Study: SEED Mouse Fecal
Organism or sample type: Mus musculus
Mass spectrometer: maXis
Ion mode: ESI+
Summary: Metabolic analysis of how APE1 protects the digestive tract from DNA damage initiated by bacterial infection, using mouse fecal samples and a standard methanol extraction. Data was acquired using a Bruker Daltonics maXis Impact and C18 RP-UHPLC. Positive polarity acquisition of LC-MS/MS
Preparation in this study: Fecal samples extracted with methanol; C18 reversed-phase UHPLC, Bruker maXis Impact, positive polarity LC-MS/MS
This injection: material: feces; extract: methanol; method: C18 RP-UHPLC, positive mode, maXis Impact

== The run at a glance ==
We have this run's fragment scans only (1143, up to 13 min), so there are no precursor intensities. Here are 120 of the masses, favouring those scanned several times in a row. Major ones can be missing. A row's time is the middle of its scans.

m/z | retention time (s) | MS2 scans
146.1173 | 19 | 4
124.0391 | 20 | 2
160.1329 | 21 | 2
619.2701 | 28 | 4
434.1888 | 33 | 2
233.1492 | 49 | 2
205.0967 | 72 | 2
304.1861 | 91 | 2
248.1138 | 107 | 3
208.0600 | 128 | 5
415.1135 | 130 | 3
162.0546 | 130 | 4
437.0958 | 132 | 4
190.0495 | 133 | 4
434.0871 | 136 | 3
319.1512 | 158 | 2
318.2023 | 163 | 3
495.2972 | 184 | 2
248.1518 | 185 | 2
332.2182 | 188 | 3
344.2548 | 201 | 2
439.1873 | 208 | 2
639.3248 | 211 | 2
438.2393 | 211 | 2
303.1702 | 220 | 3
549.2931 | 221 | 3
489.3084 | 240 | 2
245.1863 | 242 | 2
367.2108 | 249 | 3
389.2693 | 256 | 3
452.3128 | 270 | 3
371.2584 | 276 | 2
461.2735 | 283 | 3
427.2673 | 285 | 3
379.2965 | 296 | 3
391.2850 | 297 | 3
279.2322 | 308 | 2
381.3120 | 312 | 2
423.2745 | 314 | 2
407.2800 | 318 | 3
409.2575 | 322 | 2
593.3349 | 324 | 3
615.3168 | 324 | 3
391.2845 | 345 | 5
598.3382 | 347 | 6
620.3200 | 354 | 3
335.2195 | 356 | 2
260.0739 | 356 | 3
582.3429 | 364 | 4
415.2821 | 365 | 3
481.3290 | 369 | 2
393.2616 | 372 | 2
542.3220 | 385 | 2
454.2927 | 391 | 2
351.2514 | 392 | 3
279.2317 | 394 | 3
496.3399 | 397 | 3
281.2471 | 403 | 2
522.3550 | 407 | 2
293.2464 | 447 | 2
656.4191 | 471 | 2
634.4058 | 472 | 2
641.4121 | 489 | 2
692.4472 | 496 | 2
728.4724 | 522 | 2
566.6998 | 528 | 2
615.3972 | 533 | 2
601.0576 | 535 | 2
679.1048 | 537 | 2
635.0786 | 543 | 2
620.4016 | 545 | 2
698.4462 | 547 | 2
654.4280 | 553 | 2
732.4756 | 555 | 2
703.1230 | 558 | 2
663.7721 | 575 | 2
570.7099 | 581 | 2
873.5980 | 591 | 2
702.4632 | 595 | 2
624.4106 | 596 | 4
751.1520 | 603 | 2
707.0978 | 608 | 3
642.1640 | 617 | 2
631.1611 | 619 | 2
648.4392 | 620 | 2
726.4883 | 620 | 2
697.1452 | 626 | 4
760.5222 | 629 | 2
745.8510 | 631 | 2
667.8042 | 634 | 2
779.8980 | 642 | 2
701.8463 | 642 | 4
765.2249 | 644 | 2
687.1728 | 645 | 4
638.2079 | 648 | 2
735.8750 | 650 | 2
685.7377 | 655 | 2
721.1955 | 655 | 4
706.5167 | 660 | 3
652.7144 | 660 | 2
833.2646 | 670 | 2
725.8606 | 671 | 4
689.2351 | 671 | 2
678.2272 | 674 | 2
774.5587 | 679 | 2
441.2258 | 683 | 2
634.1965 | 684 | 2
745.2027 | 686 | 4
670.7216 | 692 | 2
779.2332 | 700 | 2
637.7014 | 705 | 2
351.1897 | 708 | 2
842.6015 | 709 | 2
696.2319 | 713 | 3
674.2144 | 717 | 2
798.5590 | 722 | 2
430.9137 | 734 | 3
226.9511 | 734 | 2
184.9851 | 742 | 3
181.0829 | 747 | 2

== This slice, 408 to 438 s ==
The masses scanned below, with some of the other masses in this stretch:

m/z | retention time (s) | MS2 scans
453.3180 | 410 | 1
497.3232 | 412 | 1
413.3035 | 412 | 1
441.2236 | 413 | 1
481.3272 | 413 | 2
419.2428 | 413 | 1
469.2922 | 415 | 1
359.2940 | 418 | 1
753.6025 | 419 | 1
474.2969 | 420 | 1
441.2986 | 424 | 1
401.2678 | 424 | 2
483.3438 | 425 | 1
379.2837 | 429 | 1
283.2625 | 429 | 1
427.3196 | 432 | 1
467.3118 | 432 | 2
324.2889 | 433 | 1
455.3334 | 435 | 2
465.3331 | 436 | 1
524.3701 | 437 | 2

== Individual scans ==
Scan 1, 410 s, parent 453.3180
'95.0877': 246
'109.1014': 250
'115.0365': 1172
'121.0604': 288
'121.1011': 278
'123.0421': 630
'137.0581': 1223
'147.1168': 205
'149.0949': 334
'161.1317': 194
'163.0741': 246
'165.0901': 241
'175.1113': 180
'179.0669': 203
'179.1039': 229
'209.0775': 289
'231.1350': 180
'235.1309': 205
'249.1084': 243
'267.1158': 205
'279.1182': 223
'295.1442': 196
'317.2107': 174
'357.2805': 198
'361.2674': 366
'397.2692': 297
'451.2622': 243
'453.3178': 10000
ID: Ion formula probably C24H46NaO6+. A better scan would help confirm this. (p = 0.79).
Chance of each structure for C24H46O6 [M+Na]+: Sorbitan stearate, CCCCCCCCCCCCCCCCCC(=O)OCC(O)C1OCC(O)C1O (0.20); something else (0.80)
Assigned peaks: 453.3178 C24H46NaO6+ precursor; 357.2805 C24H37O2+; 235.1309 C12H20NaO3+; 209.0775 C9H14NaO4+; 179.1039 C9H16NaO2+; 179.0669 C8H12NaO3+; 175.1113 C12H15O+; 165.0901 C10H13O2+; 163.0741 C10H11O2+; 161.1317 C12H17+; 149.0949 C10H13O+; 147.1168 C11H15+; 137.0581 C6H10NaO2+; 123.0421 C5H8NaO2+; 121.1011 C9H13+; 115.0365 C3H8NaO3+; 109.1014 C8H13+

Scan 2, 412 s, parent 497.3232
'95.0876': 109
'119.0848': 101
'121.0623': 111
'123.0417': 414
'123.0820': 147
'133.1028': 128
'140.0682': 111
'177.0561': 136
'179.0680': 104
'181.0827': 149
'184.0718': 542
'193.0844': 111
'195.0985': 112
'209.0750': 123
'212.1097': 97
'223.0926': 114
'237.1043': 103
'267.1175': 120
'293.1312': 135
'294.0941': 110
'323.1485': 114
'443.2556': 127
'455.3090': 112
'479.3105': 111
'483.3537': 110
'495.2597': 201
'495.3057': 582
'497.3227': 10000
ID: Precursor loses H2O to 479.3105. Low-mass fragments fit 119.0848 C9H11+.

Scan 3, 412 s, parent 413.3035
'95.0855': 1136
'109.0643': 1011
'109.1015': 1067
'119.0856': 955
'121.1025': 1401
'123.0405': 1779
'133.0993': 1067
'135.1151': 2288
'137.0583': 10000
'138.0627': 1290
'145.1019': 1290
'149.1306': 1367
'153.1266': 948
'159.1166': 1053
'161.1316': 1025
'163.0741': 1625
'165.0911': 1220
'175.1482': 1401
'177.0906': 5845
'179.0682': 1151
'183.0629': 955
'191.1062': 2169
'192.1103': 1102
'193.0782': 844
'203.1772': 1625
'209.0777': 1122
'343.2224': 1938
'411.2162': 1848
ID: Ion formula C27H41O3+; adduct and structure open. A better scan would help confirm this.

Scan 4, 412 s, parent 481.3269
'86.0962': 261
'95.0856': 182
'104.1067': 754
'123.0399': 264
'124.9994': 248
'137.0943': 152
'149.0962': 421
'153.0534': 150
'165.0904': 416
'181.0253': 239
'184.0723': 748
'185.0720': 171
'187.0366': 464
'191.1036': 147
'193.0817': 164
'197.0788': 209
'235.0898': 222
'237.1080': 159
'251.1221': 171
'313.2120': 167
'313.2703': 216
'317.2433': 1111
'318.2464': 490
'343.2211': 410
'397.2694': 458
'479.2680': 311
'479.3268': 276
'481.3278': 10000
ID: Low-mass fragments fit 104.1067 C5H14NO+, 95.0856 C7H11+, 86.0962 C5H12N+. Commonly read as 104.1067 (choline), though other structures fit.

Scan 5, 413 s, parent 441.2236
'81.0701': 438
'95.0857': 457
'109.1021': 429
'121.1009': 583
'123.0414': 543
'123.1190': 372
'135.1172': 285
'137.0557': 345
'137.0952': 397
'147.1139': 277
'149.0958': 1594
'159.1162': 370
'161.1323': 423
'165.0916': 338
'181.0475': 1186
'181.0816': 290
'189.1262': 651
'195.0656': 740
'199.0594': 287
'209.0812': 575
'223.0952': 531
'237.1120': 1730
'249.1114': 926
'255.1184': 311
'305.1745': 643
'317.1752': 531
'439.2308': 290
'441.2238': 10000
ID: Ion formula probably C24H34NaO6+. A better scan would help confirm this. (p = 0.88).
Assigned peaks: 441.2238 C24H34NaO6+ precursor; 317.1752 C19H25O4+; 305.1745 C18H25O4+; 255.1184 C11H20NaO5+; 249.1114 C14H17O4+; 237.1120 C13H17O4+; 209.0812 C11H13O4+; 199.0594 C9H11O5+; 195.0656 C10H11O4+; 189.1262 C13H17O+; 181.0475 C7H10NaO4+; 165.0916 C10H13O2+; 161.1323 C12H17+; 159.1162 C12H15+; 149.0958 C10H13O+; 137.0952 C9H13O+; 135.1172 C10H15+; 123.0414 C5H8NaO2+; 121.1009 C9H13+; 109.1021 C8H13+; 95.0857 C7H11+; 81.0701 C6H9+

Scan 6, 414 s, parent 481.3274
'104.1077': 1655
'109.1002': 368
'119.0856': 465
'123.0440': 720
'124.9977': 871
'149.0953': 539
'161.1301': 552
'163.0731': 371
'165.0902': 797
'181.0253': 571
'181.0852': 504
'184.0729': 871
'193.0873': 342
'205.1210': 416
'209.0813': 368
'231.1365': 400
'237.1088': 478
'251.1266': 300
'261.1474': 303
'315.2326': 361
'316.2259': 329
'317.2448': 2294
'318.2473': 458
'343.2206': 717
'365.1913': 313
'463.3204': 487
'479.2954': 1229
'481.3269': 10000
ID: Low-mass fragments fit 119.0856 C9H11+, 104.1077 C5H14NO+. Commonly read as 104.1077 (choline), though other structures fit.

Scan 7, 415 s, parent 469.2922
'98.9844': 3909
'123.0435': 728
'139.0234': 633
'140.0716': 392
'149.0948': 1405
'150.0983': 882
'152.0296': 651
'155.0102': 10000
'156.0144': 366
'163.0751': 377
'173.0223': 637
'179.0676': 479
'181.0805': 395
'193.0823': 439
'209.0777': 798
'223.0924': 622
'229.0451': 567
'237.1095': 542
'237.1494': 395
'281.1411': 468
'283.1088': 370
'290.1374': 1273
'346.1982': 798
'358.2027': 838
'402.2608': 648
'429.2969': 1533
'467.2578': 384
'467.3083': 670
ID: A weak lead: LPG O-16:1, C22H45O8P, [M+H]+. (p = 0.59).
Assigned peaks: 155.0102 C3H8O5P+; 123.0435 C7H7O2+; 98.9844 H4O4P+

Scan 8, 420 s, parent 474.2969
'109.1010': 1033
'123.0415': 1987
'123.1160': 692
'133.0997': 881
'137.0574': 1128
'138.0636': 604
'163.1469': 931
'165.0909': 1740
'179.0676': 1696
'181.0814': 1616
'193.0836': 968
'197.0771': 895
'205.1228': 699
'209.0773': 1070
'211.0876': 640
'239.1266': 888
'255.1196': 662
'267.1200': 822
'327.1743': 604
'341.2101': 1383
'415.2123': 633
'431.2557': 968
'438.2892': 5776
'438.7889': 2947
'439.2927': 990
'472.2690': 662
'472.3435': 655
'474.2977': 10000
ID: Low-mass fragments fit 123.1160 C9H15+, 109.1010 C8H13+.

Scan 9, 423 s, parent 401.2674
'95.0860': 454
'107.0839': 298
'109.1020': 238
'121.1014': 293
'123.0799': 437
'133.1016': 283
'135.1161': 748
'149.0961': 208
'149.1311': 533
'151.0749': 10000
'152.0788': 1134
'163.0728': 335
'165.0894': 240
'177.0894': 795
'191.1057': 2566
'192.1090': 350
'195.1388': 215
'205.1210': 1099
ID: Tentatively 11'-carboxy-gamma-tocotrienol, CC(=CCCC1(C)CCc2cc(O)c(C)c(C)c2O1)CCC=C(C)CCC(=O)O (C25H36O4, [M+H]+). (p = 0.57). Likely class: Prenol lipids.
Chance of each structure for C25H36O4 [M+H]+: 11'-carboxy-gamma-tocotrienol, CC(=CCCC1(C)CCc2cc(O)c(C)c(C)c2O1)CCC=C(C)CCC(=O)O (0.57); something else (0.43)
Assigned peaks: 205.1210 C13H17O2+; 191.1057 C12H15O2+; 151.0749 C9H11O2+; 135.1161 C10H15+; 123.0799 C8H11O+; 95.0860 C7H11+

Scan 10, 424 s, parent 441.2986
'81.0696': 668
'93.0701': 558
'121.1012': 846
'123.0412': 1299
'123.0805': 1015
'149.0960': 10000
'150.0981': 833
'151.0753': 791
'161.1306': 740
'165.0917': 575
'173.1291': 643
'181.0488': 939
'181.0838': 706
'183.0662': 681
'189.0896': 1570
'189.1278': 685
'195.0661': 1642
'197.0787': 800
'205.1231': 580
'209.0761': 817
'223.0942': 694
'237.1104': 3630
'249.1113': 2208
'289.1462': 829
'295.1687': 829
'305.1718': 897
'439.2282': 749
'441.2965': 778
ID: Ion formula probably C28H41O4+. A better scan would help confirm this. (p = 0.84).
Assigned peaks: 441.2965 C28H41O4+ precursor; 295.1687 C20H23O2+; 249.1113 C14H17O4+; 237.1104 C13H17O4+; 205.1231 C13H17O2+; 195.0661 C10H11O4+; 189.1278 C13H17O+; 189.0896 C12H13O2+; 183.0662 C9H11O4+; 181.0488 C9H9O4+; 165.0917 C10H13O2+; 151.0753 C9H11O2+; 149.0960 C10H13O+; 123.0805 C8H11O+; 121.1012 C9H13+; 93.0701 C7H9+; 81.0696 C6H9+

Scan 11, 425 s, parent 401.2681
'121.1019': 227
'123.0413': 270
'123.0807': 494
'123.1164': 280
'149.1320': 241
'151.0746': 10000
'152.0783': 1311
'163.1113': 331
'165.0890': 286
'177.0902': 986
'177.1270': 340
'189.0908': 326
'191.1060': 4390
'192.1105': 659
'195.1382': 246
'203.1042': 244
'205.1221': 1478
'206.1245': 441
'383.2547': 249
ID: Tentatively 11'-carboxy-gamma-tocotrienol, CC(=CCCC1(C)CCc2cc(O)c(C)c(C)c2O1)CCC=C(C)CCC(=O)O (C25H36O4, [M+H]+). (p = 0.57).
Chance of each structure for C25H36O4 [M+H]+: 11'-carboxy-gamma-tocotrienol, CC(=CCCC1(C)CCc2cc(O)c(C)c(C)c2O1)CCC=C(C)CCC(=O)O (0.57); something else (0.43)
Assigned peaks: 205.1221 C13H17O2+; 191.1060 C12H15O2+; 177.0902 C11H13O2+; 151.0746 C9H11O2+; 123.0807 C8H11O+

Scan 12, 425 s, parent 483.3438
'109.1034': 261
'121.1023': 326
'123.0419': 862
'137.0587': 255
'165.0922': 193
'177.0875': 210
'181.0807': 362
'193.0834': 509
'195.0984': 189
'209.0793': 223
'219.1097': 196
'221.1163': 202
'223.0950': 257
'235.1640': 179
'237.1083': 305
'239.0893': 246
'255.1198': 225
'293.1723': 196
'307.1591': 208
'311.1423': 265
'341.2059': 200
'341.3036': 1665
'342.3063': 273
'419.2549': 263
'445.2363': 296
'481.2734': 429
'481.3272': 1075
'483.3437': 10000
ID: Ion formula probably C29H48NaO4+.

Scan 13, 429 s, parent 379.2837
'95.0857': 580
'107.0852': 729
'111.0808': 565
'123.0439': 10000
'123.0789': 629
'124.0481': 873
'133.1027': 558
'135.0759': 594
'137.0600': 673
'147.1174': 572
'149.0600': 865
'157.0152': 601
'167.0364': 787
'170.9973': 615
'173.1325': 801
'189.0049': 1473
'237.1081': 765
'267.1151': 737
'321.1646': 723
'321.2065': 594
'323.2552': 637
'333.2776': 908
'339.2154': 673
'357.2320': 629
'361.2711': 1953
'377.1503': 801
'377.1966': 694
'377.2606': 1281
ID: Ion formula C23H39O4+; adduct and structure open. (p = 0.98).
Assigned peaks: 361.2711 C23H37O3+ (loss of H2O); 333.2776 C22H37O2+ (loss of CH2O2); 321.2065 C19H29O4+ (loss of C4H10); 173.1325 C13H17+; 149.0600 C9H9O2+; 147.1174 C11H15+; 137.0600 C8H9O2+; 123.0439 C7H7O2+; 111.0808 C7H11O+; 107.0852 C8H11+; 95.0857 C7H11+

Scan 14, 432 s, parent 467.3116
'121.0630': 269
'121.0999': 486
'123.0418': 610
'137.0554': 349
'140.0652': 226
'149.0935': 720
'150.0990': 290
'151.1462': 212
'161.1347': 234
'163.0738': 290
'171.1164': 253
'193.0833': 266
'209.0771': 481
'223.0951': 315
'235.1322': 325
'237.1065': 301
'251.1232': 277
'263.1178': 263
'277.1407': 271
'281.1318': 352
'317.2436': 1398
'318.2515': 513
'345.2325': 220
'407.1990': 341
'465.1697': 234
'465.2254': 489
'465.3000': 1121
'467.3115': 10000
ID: Ion C28H44NaO4+, likely [M+Na]+ of C28H44O4; structure open. This ion alone may not settle the call. (p = 0.75).
Assigned peaks: 467.3115 C28H44NaO4+ precursor; 317.2436 C19H34NaO2+; 277.1407 C14H22NaO4+; 235.1322 C14H19O3+; 209.0771 C9H14NaO4+; 193.0833 C9H14NaO3+; 171.1164 C13H15+; 163.0738 C8H12NaO2+; 149.0935 C8H14NaO+; 123.0418 C5H8NaO2+; 121.0630 C6H10NaO+

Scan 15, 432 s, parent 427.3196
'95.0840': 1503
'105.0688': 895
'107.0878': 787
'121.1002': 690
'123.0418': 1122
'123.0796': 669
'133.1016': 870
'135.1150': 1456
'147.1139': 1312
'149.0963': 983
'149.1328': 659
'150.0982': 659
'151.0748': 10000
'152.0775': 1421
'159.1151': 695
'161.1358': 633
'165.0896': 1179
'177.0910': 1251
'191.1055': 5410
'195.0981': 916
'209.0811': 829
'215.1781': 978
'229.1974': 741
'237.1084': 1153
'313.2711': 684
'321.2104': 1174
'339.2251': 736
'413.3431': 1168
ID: Ion formula probably C28H43O3+. (p = 0.89).
Chance of each structure for C28H42O3 [M+H]+: 13'-Hydroxy-gamma-tocotrienol, CC(=CCCC(C)=CCCC(C)=CCCC1(C)CCc2cc(O)c(C)c(C)c2O1)CO (0.15); something else (0.85)
Assigned peaks: 215.1781 C16H23+; 191.1055 C12H15O2+; 177.0910 C11H13O2+; 151.0748 C9H11O2+; 149.1328 C11H17+; 149.0963 C10H13O+; 133.1016 C10H13+; 123.0796 C8H11O+; 121.1002 C9H13+; 105.0688 C8H9+

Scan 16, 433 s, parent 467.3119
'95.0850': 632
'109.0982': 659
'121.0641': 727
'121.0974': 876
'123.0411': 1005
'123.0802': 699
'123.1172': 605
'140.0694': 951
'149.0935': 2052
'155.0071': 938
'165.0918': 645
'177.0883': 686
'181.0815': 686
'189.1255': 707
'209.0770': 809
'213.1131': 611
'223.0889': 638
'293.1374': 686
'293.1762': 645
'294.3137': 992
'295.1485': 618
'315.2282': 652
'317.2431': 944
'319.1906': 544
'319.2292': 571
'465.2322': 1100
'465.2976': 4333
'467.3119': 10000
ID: Ion C28H44NaO4+, likely [M+Na]+ of C28H44O4; structure open. This ion alone may not settle the call. (p = 0.74).
Assigned peaks: 467.3119 C28H44NaO4+ precursor; 319.1906 C19H27O4+; 317.2431 C19H34NaO2+; 315.2282 C19H32NaO2+; 293.1762 C17H25O4+; 213.1131 C11H17O4+; 209.0770 C9H14NaO4+; 189.1255 C11H18NaO+; 177.0883 C9H14NaO2+; 165.0918 C10H13O2+; 149.0935 C8H14NaO+; 123.1172 C9H15+; 123.0802 C8H11O+; 123.0411 C5H8NaO2+; 121.0641 C8H9O+; 95.0850 C7H11+

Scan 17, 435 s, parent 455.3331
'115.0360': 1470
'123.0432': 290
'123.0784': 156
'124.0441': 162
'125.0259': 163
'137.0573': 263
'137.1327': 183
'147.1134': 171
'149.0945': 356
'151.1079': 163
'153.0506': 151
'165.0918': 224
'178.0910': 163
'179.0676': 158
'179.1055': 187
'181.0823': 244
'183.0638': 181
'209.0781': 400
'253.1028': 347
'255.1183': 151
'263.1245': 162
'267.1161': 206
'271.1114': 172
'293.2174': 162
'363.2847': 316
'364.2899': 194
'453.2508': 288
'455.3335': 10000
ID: Ion formula probably C24H48NaO6+. A better scan would help confirm this. (p = 0.76).
Assigned peaks: 455.3335 C24H48NaO6+ precursor; 363.2847 C21H40NaO3+ (loss of C3H8O3); 181.0823 C8H14NaO3+; 179.1055 C11H15O2+; 165.0918 C10H13O2+; 149.0945 C8H14NaO+; 137.1327 C10H17+; 137.0573 C6H10NaO2+; 123.0784 C6H12NaO+; 123.0432 C7H7O2+; 115.0360 C3H8NaO3+

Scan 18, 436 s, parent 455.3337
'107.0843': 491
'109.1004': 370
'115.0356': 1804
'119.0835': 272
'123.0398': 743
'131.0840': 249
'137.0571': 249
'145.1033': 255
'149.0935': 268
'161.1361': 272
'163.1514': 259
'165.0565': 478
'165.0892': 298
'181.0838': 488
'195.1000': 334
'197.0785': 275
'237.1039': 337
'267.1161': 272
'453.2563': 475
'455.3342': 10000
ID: Ion formula probably C24H48NaO6+. (p = 0.70).
Assigned peaks: 455.3342 C24H48NaO6+ precursor; 197.0785 C8H14NaO4+; 195.1000 C9H16NaO3+; 181.0838 C8H14NaO3+; 165.0892 C8H14NaO2+; 149.0935 C8H14NaO+; 137.0571 C6H10NaO2+; 115.0356 C3H8NaO3+; 109.1004 C8H13+

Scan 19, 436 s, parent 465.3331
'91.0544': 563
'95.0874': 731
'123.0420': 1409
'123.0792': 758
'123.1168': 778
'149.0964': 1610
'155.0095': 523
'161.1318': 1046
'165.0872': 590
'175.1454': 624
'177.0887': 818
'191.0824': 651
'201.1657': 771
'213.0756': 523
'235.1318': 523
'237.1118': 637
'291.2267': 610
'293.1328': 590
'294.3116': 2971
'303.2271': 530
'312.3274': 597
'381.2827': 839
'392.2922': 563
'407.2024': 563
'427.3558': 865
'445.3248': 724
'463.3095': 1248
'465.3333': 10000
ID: Ion formula probably C24H50O6P+. A better scan would help confirm this.

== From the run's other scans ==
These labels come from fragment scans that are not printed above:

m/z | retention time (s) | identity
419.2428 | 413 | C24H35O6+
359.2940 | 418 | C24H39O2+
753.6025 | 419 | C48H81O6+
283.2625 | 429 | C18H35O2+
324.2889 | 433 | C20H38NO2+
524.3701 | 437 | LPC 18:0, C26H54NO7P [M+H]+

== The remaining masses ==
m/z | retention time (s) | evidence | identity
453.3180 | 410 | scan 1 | tentatively C24H46NaO6+
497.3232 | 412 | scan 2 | unknown
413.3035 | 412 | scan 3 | probably C27H41O3+
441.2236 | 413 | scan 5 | tentatively C24H34NaO6+
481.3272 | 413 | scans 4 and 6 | unknown
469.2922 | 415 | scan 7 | tentatively LPG O-16:1, C22H45O8P [M+H]+
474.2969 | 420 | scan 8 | unknown
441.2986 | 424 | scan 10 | tentatively C28H41O4+
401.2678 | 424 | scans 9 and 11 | tentatively 11'-carboxy-gamma-tocotrienol, C25H36O4 [M+H]+
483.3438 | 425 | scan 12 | tentatively C29H48NaO4+
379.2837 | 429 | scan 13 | C23H39O4+
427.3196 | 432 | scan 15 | tentatively C28H43O3+
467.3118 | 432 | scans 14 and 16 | probably C28H44O4 [M+Na]+
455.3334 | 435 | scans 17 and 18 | tentatively C24H48NaO6+
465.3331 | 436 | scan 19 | tentatively C24H50O6P+